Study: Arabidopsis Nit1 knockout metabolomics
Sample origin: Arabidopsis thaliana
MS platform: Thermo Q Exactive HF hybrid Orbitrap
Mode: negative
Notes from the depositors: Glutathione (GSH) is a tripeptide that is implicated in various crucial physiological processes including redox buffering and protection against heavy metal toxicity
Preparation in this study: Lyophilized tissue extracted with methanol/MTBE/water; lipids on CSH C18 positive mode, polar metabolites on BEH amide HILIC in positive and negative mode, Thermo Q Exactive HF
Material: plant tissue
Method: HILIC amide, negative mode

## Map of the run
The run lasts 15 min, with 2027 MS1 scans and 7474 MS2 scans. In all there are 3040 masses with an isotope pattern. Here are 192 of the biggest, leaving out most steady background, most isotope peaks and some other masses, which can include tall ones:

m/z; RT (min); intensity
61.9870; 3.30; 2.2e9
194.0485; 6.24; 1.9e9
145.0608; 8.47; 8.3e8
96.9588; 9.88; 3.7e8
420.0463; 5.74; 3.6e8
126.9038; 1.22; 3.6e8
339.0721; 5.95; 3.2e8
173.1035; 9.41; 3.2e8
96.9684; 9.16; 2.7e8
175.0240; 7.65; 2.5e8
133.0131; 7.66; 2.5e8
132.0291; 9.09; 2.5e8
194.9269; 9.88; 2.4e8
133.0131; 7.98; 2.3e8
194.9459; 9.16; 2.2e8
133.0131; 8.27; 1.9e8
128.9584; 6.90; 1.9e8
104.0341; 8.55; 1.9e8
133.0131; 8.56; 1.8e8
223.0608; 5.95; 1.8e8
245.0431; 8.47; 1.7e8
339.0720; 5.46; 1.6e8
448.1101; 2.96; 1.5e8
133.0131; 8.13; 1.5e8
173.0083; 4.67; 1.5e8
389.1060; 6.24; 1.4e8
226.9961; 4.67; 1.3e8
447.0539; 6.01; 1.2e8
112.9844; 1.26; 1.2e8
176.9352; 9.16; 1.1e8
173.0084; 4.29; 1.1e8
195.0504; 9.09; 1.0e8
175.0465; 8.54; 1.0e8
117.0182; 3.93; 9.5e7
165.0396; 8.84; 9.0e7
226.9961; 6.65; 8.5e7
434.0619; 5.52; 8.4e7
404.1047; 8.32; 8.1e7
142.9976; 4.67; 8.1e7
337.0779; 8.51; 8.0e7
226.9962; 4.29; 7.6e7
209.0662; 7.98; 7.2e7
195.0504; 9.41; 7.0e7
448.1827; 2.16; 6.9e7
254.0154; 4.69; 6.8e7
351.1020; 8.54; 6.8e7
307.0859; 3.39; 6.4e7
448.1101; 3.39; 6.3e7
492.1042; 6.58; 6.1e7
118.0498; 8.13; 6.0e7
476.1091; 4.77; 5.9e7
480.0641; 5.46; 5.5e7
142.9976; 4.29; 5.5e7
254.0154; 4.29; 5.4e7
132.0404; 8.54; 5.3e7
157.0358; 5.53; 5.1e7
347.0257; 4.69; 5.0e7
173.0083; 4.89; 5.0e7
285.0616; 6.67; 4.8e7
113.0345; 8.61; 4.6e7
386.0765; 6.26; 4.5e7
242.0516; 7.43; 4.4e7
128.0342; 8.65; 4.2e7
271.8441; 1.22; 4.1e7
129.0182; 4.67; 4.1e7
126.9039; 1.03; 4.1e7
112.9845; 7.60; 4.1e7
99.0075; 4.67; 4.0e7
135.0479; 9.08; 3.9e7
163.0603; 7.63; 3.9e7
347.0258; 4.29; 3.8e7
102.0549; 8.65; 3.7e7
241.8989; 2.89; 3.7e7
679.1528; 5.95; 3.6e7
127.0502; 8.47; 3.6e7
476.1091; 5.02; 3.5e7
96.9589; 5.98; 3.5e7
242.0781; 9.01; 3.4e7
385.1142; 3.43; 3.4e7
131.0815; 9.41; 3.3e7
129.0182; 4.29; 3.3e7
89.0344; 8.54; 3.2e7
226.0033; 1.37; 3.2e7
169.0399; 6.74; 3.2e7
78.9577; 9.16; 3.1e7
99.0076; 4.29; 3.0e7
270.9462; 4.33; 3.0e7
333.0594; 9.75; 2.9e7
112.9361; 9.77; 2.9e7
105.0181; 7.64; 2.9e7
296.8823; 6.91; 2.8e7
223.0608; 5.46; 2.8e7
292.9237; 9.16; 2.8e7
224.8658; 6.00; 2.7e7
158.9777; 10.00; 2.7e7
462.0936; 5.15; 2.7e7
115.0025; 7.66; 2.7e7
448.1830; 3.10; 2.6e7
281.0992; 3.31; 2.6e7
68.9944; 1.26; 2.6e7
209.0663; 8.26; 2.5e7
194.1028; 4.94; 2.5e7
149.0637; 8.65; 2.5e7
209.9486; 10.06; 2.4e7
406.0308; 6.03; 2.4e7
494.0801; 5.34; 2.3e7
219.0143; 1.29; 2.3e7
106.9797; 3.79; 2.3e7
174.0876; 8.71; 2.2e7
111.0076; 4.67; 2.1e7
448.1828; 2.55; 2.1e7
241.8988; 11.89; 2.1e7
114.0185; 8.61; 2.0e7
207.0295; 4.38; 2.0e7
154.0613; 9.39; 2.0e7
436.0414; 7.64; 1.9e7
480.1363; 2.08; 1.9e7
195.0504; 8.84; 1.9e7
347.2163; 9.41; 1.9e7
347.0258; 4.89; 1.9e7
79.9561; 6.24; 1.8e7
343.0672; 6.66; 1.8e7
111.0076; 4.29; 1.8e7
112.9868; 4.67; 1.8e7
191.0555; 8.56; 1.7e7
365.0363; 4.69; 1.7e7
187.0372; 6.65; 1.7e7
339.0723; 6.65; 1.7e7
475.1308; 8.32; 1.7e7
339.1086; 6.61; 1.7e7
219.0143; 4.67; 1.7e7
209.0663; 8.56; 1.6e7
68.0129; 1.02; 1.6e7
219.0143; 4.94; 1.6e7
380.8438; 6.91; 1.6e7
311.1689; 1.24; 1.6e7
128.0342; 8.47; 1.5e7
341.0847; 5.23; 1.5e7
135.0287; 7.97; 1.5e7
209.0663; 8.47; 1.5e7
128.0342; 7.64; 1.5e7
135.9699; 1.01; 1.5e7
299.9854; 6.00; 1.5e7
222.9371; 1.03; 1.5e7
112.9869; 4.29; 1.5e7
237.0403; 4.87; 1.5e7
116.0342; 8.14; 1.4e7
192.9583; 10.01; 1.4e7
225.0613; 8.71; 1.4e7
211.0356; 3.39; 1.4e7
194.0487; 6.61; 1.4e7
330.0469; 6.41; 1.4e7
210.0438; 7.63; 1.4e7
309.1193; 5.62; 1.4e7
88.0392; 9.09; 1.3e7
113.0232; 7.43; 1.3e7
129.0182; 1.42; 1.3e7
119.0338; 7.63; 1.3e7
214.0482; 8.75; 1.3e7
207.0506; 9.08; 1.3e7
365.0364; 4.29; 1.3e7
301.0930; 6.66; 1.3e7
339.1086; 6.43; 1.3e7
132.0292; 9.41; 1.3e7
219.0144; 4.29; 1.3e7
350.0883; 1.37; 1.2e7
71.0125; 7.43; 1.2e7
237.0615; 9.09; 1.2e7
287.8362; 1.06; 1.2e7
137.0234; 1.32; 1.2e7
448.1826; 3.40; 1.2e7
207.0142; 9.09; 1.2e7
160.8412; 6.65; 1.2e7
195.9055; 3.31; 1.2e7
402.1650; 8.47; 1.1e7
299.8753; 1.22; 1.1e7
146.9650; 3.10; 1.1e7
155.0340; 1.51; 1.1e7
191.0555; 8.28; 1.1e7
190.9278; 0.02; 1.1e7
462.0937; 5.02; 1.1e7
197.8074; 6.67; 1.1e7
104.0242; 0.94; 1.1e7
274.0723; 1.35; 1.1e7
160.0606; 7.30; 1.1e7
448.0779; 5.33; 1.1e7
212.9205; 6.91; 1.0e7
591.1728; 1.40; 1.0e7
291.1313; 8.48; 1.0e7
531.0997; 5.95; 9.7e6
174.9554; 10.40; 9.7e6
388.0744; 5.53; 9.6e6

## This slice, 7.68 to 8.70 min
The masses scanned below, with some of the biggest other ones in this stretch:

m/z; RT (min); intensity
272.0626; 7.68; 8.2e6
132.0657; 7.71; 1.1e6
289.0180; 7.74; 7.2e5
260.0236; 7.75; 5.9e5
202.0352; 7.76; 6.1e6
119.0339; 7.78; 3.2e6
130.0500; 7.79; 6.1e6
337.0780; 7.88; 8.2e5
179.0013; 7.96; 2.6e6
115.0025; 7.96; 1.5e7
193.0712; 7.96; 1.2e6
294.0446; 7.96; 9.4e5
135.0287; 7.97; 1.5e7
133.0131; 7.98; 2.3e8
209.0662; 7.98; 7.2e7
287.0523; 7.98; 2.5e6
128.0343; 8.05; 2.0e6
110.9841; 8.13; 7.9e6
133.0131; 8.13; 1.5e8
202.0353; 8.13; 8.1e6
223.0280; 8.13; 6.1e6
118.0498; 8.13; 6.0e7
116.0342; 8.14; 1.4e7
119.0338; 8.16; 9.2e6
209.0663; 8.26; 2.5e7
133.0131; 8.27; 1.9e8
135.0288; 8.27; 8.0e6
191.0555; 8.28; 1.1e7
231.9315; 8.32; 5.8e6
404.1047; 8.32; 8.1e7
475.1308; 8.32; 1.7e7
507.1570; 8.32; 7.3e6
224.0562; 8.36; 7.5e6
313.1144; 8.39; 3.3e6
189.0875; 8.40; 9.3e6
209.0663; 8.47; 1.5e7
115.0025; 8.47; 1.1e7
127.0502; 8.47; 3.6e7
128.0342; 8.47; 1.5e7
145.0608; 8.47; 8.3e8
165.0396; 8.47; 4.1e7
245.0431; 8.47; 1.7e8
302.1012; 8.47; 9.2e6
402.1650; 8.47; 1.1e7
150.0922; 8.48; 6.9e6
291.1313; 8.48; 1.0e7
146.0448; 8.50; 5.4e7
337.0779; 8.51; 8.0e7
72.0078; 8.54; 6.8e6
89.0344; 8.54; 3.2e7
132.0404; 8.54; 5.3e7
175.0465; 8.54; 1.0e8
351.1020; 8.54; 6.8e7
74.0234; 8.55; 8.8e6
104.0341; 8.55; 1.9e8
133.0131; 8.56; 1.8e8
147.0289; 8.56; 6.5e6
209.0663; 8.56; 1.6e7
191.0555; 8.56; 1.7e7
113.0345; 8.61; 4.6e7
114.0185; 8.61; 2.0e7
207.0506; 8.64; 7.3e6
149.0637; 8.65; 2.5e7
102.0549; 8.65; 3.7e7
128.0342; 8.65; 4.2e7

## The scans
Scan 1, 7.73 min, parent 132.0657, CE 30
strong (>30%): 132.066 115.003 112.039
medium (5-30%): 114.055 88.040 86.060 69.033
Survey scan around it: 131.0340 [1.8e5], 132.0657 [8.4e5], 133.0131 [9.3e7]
Ion formula C5H10NO3-; adduct and structure open.

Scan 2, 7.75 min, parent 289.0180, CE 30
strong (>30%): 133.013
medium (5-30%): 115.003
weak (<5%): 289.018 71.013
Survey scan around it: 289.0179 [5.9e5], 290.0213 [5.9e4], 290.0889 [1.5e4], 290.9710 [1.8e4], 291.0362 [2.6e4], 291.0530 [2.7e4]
Best ion formula, uncertain: C10H9O10-.
Peak assignments:
- 115.003 C4H3O4-
- 133.013 C4H5O5-
- 289.018 C10H9O10- (precursor)
Ranked candidates for C10H10O10 [M-H]-:
- O=CCC1(O)CC(=O)OC(C(=O)O)CC(=O)OOC1=O: 0.10
- 1,4,7,10,13-pentaoxacyclopentadecane-2,5,8,11,14-pentone, O=C1COC(=O)COC(=O)COC(=O)COC(=O)CO1: 0.04
- none of these: 0.86

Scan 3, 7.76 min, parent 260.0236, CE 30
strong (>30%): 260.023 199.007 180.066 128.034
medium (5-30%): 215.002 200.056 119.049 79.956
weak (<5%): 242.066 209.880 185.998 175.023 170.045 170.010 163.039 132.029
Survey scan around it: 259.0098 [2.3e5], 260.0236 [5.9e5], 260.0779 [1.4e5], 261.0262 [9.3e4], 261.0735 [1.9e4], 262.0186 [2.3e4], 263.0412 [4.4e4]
Tentatively tyrosine O-sulfate, NC(Cc1ccc(OS(=O)(=O)O)cc1)C(=O)O (C9H11NO6S, [M-H]-).
Peak assignments:
- 119.049 C8H7O-
- 128.034 C5H6NO3-
- 132.029 C4H6NO4-
- 170.045 C7H8NO4- (C2H2O2S lost)
- 180.066 C9H10NO3- (SO3 lost)
- 199.007 C8H7O4S- (CH3NO2 lost)
- 200.056 C8H10NO5- (COS lost)
- 215.002 C8H7O5S- (CH3NO lost)
- 260.023 C9H10NO6S- (precursor)
Ranked candidates for C9H11NO6S [M-H]-:
- tyrosine O-sulfate, NC(Cc1ccc(OS(=O)(=O)O)cc1)C(=O)O: 0.64
- none of these: 0.36

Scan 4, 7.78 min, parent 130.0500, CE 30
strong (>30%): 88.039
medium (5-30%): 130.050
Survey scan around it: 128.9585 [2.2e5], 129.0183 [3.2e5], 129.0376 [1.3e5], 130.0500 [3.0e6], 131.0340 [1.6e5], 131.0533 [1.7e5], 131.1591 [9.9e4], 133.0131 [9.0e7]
Ion formula C5H8NO3-; adduct and structure open. A better scan would help confirm this.
Peak assignments:
- 88.039 C3H6NO2- (C2H2O lost)
- 130.050 C5H8NO3- (precursor)

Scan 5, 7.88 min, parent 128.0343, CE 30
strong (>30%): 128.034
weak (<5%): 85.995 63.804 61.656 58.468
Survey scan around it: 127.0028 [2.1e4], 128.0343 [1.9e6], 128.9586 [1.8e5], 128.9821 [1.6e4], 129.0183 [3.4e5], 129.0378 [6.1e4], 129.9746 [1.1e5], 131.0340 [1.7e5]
Best ion formula, uncertain: C5H6NO3-. A better scan would help confirm this.

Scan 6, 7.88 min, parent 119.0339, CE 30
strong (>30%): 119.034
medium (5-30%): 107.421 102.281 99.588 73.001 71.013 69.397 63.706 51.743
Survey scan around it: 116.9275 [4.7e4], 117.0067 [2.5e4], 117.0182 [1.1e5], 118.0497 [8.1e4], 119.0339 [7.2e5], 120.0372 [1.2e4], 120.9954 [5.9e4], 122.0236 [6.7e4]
Best ion formula, uncertain: C4H7O4-. A better scan would help confirm this.

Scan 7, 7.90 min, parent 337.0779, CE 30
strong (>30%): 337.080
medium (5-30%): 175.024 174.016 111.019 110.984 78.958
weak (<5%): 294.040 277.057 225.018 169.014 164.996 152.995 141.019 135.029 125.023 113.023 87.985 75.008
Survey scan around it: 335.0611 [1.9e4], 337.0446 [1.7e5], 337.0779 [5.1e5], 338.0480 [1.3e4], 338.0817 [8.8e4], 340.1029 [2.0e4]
Neutral losses: C6H10O5 to 175.024. By mass alone: 75.008 C2H3O3-. Candidate ion formulas, none certain: C11H18N2O8P- 0.15. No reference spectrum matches.

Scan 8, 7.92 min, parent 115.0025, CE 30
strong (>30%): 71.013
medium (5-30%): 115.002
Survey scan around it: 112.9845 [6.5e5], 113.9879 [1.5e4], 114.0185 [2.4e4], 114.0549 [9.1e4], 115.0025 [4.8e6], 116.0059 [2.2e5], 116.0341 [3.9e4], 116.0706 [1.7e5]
Ion C4H3O4-, likely [M-H]- of C4H4O4; structure open. A better scan would help confirm this.
Peak assignments:
- 71.013 C3H3O2- (CO2 lost)
- 115.002 C4H3O4- (precursor)
Ranked candidates for C4H4O4 [M-H]-:
- Fumaric acid, O=C(O)C=CC(=O)O: 0.32
- 2-oxooxetane-3-carboxylic acid, O=C(O)C1COC1=O: 0.05
- 3-hydroxy-4-oxobut-2-enoic acid, O=CC(O)=CC(=O)O: 0.03
- none of these: 0.60

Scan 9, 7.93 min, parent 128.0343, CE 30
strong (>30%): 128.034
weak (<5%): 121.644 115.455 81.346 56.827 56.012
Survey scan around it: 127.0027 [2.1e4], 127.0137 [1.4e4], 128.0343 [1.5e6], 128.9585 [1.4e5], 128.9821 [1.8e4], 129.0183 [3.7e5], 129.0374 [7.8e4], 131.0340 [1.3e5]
Best ion formula, uncertain: C5H6NO3-. A better scan would help confirm this.

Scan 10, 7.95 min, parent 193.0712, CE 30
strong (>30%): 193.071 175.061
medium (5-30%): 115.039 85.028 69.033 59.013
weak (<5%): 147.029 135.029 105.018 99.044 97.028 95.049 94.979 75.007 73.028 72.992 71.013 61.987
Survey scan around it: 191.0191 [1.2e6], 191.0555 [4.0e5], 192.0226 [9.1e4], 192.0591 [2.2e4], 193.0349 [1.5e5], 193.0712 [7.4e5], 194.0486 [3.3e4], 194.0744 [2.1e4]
Best ion formula, uncertain: C7H13O6-.
Peak assignments:
- 59.013 C2H3O2-
- 69.033 C4H5O-
- 73.028 C3H5O2-
- 85.028 C4H5O2-
- 105.018 C3H5O4- (C4H8O2 lost)
- 115.039 C5H7O3- (C2H6O3 lost)
- 175.061 C7H11O5- (H2O lost)
- 193.071 C7H13O6- (precursor)
Ranked candidates for C7H14O6 [M-H]-:
- 2,4,6,7-tetrahydroxyheptanoic acid, O=C(O)C(O)CC(O)CC(O)CO: 0.28
- 3,5,6,7-tetrahydroxyheptanoic acid, O=C(O)CC(O)CC(O)C(O)CO: 0.09
- 4,5,6,7-tetrahydroxyheptanoic acid, O=C(O)CCC(O)C(O)C(O)CO: 0.08
- 2,5,6,7-tetrahydroxyheptanoic acid, O=C(O)C(O)CCC(O)C(O)CO: 0.06
- 2,3,4,6-tetrahydroxy-5-methylhexanoic acid, CC(CO)C(O)C(O)C(O)C(=O)O: 0.03
- none of these: 0.46

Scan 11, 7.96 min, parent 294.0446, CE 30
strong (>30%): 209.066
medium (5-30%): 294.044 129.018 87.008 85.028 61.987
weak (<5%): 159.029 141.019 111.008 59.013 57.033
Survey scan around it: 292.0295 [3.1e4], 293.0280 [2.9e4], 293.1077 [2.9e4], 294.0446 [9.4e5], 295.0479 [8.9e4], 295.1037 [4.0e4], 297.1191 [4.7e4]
Candidate ion formulas, none certain: C13H12NO5S- 0.72. Top candidate: [M-H]- of C13H13NO5S. If C13H12NO5S-: peaks explained: 159.029 C6H7O5-, 129.018 C5H5O4-, 87.008 C3H3O3-, 85.028 C4H5O2-. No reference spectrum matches.

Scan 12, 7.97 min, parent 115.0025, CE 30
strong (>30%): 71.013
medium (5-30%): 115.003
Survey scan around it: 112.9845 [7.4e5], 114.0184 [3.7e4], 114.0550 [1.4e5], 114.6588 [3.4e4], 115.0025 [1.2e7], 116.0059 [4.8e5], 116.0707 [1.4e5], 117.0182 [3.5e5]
Ion C4H3O4-, likely [M-H]- of C4H4O4; structure open.
Peak assignments:
- 71.013 C3H3O2- (CO2 lost)
- 115.003 C4H3O4- (precursor)
Ranked candidates for C4H4O4 [M-H]-:
- Fumaric acid, O=C(O)C=CC(=O)O: 0.34
- none of these: 0.66

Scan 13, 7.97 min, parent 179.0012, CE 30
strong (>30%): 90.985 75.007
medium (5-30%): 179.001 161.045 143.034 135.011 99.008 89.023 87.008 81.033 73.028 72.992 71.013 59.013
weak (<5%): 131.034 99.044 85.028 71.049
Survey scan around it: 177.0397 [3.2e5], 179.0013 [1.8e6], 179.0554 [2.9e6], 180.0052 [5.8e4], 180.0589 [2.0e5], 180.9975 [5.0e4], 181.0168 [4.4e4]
Candidate ion formulas, none certain: C5H7O5S- 0.91. Top candidate: [M-H]- of C5H8O5S. If C5H7O5S-: fragments: 135.011 C4H7O3S-, 99.008 C4H3O3-, 90.985 C2H3O2S-, 89.023 C3H5O3-, 87.008 C3H3O3-, 81.033 C5H5O-, 75.007 C2H3O3-, 73.028 C3H5O2-, 72.992 C2HO3-, 71.013 C3H3O2-, 59.013 C2H3O2-. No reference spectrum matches. The spectrum may be mixed.

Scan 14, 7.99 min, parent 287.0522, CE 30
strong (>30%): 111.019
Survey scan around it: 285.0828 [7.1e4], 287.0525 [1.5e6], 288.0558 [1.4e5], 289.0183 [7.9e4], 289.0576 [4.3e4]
Best ion formula, uncertain: C10H11N2O8-. A better scan would help confirm this.
Peak assignments:
- 111.019 C4H3N2O2-

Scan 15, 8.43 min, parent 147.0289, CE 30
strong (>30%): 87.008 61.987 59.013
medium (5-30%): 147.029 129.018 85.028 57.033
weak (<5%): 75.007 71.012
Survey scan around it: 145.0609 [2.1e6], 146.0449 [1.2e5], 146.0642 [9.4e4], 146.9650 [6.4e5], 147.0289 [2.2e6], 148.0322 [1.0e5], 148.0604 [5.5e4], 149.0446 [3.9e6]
Ion formula C5H7O5-; adduct and structure open.
Peak assignments:
- 57.033 C3H5O- (C2H2O4 lost)
- 59.013 C2H3O2- (C3H4O3 lost)
- 71.012 C3H3O2- (C2H4O3 lost)
- 75.007 C2H3O3- (C3H4O2 lost)
- 85.028 C4H5O2- (CH2O3 lost)
- 87.008 C3H3O3- (C2H4O2 lost)
- 129.018 C5H5O4- (H2O lost)
- 147.029 C5H7O5- (precursor)

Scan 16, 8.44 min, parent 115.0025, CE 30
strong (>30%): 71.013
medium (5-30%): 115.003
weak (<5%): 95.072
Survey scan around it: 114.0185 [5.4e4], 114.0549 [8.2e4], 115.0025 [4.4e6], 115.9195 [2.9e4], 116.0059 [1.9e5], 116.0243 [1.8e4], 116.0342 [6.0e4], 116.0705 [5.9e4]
Best ion formula, uncertain: C4H3O4-. May be an in-source fragment.
Peak assignments:
- 71.013 C3H3O2- (CO2 lost)
- 115.003 C4H3O4- (precursor)

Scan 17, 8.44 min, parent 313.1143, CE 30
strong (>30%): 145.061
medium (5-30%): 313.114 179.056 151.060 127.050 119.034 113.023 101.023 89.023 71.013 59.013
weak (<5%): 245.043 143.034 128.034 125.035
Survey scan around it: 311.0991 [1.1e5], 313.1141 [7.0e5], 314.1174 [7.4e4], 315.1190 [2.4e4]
Ion formula C11H21O10-; adduct and structure open. A better scan would help confirm this.

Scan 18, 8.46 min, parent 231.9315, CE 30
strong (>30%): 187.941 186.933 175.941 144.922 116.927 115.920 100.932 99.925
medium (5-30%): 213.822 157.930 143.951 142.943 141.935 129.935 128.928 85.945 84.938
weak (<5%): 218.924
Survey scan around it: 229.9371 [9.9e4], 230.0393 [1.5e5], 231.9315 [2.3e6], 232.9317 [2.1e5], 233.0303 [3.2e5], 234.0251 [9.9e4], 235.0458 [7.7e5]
Reads as inorganic or metal-containing ion.

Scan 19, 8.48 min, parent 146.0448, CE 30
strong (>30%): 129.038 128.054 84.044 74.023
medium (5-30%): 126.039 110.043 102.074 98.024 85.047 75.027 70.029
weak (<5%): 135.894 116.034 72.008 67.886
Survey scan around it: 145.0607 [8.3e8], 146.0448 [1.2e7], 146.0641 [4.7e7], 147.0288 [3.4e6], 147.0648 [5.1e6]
Ion formula C5H8NO4-; adduct and structure open. Much of the strong signal is not assigned to this ion. The spectrum may be mixed.

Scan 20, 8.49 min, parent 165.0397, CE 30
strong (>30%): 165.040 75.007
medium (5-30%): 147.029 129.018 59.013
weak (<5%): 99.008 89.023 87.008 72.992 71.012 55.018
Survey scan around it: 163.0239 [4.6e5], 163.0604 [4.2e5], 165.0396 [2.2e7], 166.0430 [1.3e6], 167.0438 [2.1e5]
Likely Xylonic acid, O=C(O)C(O)C(O)C(O)CO (C5H10O6, [M-H]-).
Peak assignments:
- 59.013 C2H3O2- acetate or sugar cross-ring ion
- 75.007 C2H3O3- (C3H6O3 lost)
- 129.018 C5H5O4- (2 H2O lost)
- 147.029 C5H7O5- (H2O lost)
- 165.040 C5H9O6- (precursor)
Ranked candidates for C5H10O6 [M-H]-:
- Xylonic acid, O=C(O)C(O)C(O)C(O)CO: 0.78
- none of these: 0.22

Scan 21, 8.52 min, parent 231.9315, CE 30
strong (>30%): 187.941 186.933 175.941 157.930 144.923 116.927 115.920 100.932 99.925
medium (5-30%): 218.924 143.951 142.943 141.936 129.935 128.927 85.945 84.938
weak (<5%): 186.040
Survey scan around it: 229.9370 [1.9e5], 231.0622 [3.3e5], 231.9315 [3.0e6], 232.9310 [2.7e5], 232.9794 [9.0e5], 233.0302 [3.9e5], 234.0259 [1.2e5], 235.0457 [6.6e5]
Reads as inorganic or metal-containing ion.

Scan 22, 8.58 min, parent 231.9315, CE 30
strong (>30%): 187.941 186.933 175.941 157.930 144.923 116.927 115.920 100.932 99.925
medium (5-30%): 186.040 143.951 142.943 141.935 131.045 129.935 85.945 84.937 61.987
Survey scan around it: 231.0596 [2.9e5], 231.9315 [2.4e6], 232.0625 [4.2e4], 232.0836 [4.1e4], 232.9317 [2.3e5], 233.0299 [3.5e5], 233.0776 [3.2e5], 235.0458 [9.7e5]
Reads as inorganic or metal-containing ion.

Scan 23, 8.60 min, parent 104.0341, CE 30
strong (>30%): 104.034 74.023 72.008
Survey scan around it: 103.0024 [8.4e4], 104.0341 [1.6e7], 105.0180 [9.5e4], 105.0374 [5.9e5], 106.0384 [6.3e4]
Ion C3H6NO3-, likely [M-H]- of C3H7NO3; structure open. A better scan would help confirm this.
Peak assignments:
- 72.008 C2H2NO2- (CH4O lost)
- 74.023 C2H4NO2- (CH2O lost)
- 104.034 C3H6NO3- (precursor)
Ranked candidates for C3H7NO3 [M-H]-:
- SERINE, NC(CO)C(=O)O: 0.13
- 2,3-dihydroxypropanamide, NC(=O)C(O)CO: 0.03
- none of these: 0.84

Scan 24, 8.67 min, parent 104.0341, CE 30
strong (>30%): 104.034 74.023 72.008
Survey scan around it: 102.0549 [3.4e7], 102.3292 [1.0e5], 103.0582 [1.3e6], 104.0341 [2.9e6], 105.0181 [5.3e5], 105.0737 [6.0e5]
Ion C3H6NO3-, likely [M-H]- of C3H7NO3; structure open. A better scan would help confirm this.
Peak assignments:
- 72.008 C2H2NO2- (CH4O lost)
- 74.023 C2H4NO2- (CH2O lost)
- 104.034 C3H6NO3- (precursor)
Ranked candidates for C3H7NO3 [M-H]-:
- SERINE, NC(CO)C(=O)O: 0.13
- 2,3-dihydroxypropanamide, NC(=O)C(O)CO: 0.03
- none of these: 0.84

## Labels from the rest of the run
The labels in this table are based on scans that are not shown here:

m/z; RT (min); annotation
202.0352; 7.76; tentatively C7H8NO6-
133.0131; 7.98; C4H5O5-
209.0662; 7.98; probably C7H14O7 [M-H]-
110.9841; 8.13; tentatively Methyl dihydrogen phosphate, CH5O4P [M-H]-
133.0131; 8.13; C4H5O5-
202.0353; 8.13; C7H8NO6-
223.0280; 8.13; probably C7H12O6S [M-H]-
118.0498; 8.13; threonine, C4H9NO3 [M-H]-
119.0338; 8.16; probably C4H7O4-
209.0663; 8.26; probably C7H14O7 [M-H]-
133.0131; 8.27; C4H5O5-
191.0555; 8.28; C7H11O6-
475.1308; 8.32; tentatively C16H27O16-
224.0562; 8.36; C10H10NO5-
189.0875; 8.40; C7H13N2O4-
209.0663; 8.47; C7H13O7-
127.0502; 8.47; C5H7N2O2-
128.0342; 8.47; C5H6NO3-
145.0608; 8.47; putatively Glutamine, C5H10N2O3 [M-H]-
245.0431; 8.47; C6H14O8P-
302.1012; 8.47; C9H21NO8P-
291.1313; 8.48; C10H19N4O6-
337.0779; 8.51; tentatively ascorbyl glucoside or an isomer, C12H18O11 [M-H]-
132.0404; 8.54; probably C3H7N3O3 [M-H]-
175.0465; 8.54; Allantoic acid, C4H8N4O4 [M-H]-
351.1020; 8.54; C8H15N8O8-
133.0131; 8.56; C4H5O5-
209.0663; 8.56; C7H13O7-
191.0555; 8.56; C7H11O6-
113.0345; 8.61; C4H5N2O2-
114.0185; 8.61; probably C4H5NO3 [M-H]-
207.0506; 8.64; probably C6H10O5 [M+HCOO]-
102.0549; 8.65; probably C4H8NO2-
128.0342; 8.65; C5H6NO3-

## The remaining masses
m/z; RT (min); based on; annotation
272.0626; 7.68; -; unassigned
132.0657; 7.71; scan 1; probably C5H10NO3-
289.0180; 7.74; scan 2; tentatively C10H9O10-
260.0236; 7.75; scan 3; tentatively tyrosine O-sulfate, C9H11NO6S [M-H]-
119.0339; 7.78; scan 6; tentatively C4H7O4-
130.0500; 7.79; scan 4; probably C5H8NO3-
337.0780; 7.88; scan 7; unassigned
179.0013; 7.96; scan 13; unassigned
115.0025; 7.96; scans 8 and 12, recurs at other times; probably C4H4O4 [M-H]- (perhaps background, or a peak's tail)
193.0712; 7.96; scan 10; tentatively C7H13O6-
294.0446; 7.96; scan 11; unassigned
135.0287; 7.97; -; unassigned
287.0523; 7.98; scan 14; tentatively C10H11N2O8-
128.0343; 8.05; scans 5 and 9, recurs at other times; tentatively C5H6NO3- (perhaps background, or a peak's tail)
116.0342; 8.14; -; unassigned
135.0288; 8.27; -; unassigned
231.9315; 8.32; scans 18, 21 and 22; probably an inorganic or metal-containing ion
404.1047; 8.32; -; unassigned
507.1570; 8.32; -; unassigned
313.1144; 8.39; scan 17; probably C11H21O10-
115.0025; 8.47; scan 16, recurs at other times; tentatively C4H3O4- (perhaps background, or a peak's tail)
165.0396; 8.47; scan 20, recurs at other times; likely Xylonic acid, C5H10O6 [M-H]- (perhaps background, or a peak's tail)
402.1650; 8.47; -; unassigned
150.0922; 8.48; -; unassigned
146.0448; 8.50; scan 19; probably C5H8NO4- (the spectrum may be mixed)
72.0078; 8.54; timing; probably an in-source fragment of the molecule that gives 104.0341 (C3H7NO3)
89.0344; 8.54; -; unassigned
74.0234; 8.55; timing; probably an in-source fragment of the molecule that gives 104.0341 (C3H7NO3)
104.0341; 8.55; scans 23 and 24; probably C3H7NO3 [M-H]-
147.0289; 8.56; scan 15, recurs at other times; C5H7O5- (perhaps background, or a peak's tail)
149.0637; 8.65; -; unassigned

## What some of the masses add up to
- At 8.55 min, 3 masses probably come from one molecule, C3H7NO3: 104.0341 [M-H]-, 72.0078 fragment and 74.0234 fragment.